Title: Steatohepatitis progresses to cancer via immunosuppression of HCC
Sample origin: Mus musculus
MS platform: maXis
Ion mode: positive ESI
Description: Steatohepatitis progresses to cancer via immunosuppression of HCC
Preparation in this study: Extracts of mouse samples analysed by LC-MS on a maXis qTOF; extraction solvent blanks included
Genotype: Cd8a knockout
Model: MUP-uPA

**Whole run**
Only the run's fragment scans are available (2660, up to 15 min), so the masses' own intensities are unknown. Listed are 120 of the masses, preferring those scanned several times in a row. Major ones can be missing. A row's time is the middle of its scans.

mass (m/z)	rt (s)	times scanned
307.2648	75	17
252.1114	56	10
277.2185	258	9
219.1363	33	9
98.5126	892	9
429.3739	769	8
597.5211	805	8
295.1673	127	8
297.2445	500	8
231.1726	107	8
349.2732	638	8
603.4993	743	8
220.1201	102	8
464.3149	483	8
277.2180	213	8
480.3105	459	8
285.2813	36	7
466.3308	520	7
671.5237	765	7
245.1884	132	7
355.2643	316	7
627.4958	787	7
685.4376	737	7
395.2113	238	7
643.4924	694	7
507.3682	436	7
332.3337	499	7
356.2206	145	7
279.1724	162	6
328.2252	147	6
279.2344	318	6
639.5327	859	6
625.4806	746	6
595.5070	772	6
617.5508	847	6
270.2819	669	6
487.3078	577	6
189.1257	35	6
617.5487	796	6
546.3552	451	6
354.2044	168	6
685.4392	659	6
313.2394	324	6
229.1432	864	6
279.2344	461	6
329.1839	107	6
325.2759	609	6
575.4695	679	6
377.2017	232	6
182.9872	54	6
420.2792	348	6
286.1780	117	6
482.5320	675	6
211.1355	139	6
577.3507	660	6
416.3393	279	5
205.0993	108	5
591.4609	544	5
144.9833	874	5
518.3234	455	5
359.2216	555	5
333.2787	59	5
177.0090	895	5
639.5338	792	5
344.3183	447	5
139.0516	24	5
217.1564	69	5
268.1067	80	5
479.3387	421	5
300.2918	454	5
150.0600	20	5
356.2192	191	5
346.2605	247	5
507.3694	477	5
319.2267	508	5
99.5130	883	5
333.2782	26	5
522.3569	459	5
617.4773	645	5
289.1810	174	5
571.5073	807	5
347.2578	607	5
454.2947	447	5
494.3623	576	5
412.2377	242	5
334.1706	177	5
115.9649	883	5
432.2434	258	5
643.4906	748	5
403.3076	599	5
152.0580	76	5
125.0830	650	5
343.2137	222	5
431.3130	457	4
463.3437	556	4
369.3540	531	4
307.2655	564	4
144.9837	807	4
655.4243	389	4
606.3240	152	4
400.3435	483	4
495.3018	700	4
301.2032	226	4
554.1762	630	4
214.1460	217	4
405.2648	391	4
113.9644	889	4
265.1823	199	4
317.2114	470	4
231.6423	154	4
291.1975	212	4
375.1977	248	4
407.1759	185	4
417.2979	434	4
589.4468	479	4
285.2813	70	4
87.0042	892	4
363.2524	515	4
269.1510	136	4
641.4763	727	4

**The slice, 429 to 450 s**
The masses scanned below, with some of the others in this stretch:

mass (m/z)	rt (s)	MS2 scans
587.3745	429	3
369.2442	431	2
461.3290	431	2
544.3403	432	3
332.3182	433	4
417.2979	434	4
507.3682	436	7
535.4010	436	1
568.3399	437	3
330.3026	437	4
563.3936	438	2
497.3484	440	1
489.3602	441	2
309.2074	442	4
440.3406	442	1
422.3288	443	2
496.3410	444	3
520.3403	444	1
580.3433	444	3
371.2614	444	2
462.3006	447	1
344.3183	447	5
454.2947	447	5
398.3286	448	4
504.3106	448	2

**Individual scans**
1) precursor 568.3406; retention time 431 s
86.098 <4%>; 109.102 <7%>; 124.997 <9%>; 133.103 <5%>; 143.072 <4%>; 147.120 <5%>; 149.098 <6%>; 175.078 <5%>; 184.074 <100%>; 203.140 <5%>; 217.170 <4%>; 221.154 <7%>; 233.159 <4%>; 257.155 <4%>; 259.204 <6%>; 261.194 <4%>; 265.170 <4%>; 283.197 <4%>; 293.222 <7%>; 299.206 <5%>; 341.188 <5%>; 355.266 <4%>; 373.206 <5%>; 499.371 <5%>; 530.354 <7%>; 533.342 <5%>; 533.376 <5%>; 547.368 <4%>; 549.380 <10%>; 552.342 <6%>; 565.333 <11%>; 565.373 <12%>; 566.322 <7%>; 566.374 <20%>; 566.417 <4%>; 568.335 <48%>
A weak lead: LPC 22:6, C30H50NO7P, [M+H]+.

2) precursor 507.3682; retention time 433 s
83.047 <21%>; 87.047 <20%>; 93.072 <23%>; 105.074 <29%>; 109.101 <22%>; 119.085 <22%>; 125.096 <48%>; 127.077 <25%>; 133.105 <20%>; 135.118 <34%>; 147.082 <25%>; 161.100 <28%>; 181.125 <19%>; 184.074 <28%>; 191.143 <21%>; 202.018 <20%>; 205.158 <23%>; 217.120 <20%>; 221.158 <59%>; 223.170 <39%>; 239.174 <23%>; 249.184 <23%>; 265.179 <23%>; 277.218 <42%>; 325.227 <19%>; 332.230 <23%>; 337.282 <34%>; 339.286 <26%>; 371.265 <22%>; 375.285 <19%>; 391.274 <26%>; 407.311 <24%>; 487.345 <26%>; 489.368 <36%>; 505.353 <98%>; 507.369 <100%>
Best ion formula, uncertain: C30H51O6+.

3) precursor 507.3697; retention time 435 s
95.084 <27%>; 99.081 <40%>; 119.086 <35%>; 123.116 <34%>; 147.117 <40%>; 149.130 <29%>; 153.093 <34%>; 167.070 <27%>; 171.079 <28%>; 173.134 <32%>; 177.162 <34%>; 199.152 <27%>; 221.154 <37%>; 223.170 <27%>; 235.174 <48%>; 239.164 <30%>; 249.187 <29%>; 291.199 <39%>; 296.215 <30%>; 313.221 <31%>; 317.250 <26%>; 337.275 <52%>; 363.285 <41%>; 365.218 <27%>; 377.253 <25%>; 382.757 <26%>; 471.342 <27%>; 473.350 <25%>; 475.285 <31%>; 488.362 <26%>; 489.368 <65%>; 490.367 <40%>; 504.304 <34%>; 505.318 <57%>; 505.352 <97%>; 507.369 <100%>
By mass alone: 147.117 C11H15+, 119.086 C9H11+. No confident formula. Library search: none.

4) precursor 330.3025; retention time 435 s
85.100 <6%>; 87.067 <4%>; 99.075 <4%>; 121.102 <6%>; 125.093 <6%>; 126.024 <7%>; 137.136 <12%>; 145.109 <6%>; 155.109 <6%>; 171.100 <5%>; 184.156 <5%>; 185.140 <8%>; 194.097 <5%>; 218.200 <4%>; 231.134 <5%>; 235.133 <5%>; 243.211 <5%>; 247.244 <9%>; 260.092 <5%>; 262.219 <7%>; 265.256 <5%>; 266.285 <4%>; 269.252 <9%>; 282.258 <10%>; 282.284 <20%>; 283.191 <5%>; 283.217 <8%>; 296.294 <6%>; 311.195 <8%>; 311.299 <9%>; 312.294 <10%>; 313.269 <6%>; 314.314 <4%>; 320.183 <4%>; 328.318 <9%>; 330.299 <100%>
Neutral losses: H2O to 312.294, CH2O2 + H2O to 266.285. Best ion formula, uncertain: C19H40NO3+. This scan alone may not settle the call.

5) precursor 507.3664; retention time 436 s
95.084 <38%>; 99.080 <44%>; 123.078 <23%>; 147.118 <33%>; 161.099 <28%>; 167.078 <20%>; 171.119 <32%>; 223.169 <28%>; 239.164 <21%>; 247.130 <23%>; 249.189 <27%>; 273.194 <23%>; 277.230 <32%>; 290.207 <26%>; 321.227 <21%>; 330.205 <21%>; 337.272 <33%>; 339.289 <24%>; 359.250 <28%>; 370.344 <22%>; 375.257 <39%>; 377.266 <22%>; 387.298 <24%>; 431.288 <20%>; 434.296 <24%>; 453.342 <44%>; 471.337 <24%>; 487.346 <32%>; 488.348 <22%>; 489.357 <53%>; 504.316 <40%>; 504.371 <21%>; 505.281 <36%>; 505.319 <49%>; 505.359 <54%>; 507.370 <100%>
Neutral losses: H2O to 489.357. Fragments: 489.357 C30H49O5+, 337.272 C21H37O3+, 147.118 C11H15+, 99.080 C6H11O+. Best ion formula, uncertain: C30H51O6+.

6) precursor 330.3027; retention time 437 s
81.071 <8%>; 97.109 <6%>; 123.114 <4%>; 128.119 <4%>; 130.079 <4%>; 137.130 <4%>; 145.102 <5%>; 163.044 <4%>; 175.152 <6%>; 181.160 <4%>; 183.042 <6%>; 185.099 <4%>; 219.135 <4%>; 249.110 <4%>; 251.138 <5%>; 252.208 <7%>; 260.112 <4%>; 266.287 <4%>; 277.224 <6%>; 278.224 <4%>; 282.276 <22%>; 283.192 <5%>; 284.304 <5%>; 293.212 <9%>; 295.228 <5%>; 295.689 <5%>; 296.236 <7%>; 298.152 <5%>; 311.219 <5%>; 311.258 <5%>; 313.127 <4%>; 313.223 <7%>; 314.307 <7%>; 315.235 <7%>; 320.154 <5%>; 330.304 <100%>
Neutral losses: CH2O2 + H2O to 266.287. By mass alone: 81.071 C6H9+. No confident formula. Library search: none.

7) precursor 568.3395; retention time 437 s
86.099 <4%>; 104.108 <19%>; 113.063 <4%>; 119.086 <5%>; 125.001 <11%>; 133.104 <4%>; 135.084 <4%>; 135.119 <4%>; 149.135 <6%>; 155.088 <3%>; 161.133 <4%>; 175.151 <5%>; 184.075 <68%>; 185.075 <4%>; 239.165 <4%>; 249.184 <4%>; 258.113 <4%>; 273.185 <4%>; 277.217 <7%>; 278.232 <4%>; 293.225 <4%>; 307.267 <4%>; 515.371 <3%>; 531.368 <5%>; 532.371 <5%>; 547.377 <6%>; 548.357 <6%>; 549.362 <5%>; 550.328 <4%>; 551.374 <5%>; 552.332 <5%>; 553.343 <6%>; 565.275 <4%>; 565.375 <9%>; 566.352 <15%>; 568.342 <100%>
Level 3: LPC 22:6 | C30H50NO7P | [M+H]+.

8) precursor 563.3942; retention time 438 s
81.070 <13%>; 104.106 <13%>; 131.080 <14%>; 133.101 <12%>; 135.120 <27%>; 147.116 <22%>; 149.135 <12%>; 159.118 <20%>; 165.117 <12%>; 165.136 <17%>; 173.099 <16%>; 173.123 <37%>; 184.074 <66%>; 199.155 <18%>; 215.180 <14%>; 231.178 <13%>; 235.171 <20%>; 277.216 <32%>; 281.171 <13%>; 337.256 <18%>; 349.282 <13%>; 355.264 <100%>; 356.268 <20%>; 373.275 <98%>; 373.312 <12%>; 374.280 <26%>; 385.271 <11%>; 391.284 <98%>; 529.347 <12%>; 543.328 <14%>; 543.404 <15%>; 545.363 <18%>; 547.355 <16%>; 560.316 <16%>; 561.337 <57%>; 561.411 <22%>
By mass alone: 133.101 C10H13+, 131.080 C5H11N2O2+, 104.106 C5H14NO+, 81.070 C6H9+. No confident formula. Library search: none.

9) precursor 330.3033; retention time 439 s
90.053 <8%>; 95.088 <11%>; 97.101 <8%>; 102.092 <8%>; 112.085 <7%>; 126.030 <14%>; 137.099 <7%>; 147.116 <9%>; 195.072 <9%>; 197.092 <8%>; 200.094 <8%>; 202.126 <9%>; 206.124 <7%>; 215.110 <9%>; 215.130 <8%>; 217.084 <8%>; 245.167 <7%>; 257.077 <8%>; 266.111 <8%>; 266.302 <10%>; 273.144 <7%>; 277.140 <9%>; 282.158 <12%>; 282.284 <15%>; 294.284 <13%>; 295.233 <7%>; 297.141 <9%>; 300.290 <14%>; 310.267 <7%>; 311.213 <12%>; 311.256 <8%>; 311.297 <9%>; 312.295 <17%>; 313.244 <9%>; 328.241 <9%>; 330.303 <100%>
Neutral losses: 2 H2O to 294.284. Best ion formula, uncertain: C19H40NO3+. This scan alone may not settle the call.

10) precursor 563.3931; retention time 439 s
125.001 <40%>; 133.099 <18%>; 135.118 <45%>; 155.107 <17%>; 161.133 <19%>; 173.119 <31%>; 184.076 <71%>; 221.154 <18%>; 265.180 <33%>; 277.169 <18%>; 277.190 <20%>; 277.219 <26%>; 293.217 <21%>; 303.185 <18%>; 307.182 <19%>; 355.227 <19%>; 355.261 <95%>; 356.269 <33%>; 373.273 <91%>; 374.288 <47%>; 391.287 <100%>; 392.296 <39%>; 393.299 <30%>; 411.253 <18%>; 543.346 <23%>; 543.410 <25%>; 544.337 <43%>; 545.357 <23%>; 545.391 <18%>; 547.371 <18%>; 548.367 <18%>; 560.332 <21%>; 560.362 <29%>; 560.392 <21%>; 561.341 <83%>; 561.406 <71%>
By mass alone: 135.118 C10H15+. No confident formula. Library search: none.

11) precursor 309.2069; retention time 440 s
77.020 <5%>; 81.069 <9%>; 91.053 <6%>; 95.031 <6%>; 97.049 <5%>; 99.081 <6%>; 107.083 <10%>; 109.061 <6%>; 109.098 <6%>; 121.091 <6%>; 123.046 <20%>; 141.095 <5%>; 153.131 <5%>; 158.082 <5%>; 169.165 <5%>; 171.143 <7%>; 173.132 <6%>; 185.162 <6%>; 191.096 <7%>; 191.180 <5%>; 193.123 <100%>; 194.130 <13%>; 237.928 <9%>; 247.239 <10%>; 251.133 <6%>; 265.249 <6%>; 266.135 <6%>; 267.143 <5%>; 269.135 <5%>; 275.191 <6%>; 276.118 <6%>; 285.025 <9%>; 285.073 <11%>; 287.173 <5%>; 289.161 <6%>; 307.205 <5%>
Best ion formula, uncertain: C18H29O4+.

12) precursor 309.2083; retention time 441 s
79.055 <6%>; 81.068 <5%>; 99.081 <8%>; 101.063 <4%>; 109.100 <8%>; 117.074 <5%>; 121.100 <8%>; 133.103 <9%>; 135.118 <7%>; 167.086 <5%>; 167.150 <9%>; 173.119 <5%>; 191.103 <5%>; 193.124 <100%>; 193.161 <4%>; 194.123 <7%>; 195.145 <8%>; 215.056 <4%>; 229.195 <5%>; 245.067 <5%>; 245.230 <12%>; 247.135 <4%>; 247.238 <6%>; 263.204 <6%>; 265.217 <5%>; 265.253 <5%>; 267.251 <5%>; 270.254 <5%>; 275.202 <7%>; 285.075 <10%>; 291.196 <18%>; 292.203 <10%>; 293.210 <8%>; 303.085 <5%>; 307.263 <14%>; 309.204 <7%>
Neutral losses: H2O to 291.196. Best ion formula, uncertain: C18H29O4+. Much of the strong signal is not assigned to this ion.

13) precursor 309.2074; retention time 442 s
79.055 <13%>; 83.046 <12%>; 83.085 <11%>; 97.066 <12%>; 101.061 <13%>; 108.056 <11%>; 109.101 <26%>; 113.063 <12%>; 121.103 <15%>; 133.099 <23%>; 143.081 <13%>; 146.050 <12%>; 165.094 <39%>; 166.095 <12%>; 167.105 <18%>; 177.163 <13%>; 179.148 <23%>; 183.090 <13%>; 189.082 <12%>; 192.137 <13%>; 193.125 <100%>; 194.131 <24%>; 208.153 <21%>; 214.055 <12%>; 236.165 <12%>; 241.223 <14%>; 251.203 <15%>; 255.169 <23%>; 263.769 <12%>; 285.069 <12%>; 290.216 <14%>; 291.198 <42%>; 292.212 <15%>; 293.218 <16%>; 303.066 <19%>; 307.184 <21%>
Neutral losses: H2O to 291.198, C5H8O4 to 177.163. Best ion formula, uncertain: C18H29O4+. This scan alone may not settle the call. Much of the strong signal is not assigned to this ion.

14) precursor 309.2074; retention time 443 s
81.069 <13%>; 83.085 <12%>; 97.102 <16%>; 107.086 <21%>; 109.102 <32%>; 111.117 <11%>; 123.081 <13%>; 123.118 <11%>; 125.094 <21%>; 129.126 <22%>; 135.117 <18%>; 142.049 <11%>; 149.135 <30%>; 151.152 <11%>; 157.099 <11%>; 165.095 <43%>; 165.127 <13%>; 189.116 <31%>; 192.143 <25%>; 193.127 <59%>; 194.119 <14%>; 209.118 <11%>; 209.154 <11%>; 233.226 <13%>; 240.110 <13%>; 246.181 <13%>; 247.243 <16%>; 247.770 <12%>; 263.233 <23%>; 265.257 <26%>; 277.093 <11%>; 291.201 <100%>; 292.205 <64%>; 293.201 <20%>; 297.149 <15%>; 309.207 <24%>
Best ion formula, uncertain: C18H29O4+. This scan alone may not settle the call.

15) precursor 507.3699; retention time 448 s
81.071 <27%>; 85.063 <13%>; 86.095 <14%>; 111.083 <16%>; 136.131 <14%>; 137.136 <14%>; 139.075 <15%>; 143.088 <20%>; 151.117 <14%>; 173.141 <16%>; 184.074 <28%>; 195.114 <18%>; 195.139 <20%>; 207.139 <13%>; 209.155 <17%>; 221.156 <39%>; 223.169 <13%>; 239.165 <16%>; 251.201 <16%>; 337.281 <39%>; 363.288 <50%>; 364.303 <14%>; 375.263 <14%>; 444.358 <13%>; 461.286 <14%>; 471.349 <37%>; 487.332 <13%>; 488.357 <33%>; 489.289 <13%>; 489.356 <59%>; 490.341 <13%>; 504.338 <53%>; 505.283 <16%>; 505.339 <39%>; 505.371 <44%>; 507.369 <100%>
Neutral losses: NH3 to 490.341, H2O to 489.356, 2 H2O to 471.349. By mass alone: 86.095 C5H12N+, 81.071 C6H9+. No confident formula. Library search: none.

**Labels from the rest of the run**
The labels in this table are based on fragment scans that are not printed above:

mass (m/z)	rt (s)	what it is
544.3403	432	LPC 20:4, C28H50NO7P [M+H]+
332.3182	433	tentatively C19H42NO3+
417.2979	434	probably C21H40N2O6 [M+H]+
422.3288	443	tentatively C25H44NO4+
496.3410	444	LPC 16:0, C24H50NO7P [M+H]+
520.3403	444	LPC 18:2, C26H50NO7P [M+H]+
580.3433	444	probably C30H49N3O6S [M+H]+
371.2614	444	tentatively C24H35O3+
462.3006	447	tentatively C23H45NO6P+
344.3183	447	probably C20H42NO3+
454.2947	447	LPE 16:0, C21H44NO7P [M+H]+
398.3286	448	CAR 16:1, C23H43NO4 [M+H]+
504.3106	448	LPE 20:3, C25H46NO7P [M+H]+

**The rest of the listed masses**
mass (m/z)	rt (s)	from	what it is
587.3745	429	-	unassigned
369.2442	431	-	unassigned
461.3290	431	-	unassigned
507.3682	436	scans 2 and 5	tentatively C30H51O6+
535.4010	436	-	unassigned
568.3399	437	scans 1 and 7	LPC 22:6, C30H50NO7P [M+H]+
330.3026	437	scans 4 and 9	tentatively C19H40NO3+
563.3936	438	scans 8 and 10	unassigned
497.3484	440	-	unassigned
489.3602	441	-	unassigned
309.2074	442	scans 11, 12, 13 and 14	tentatively C18H29O4+
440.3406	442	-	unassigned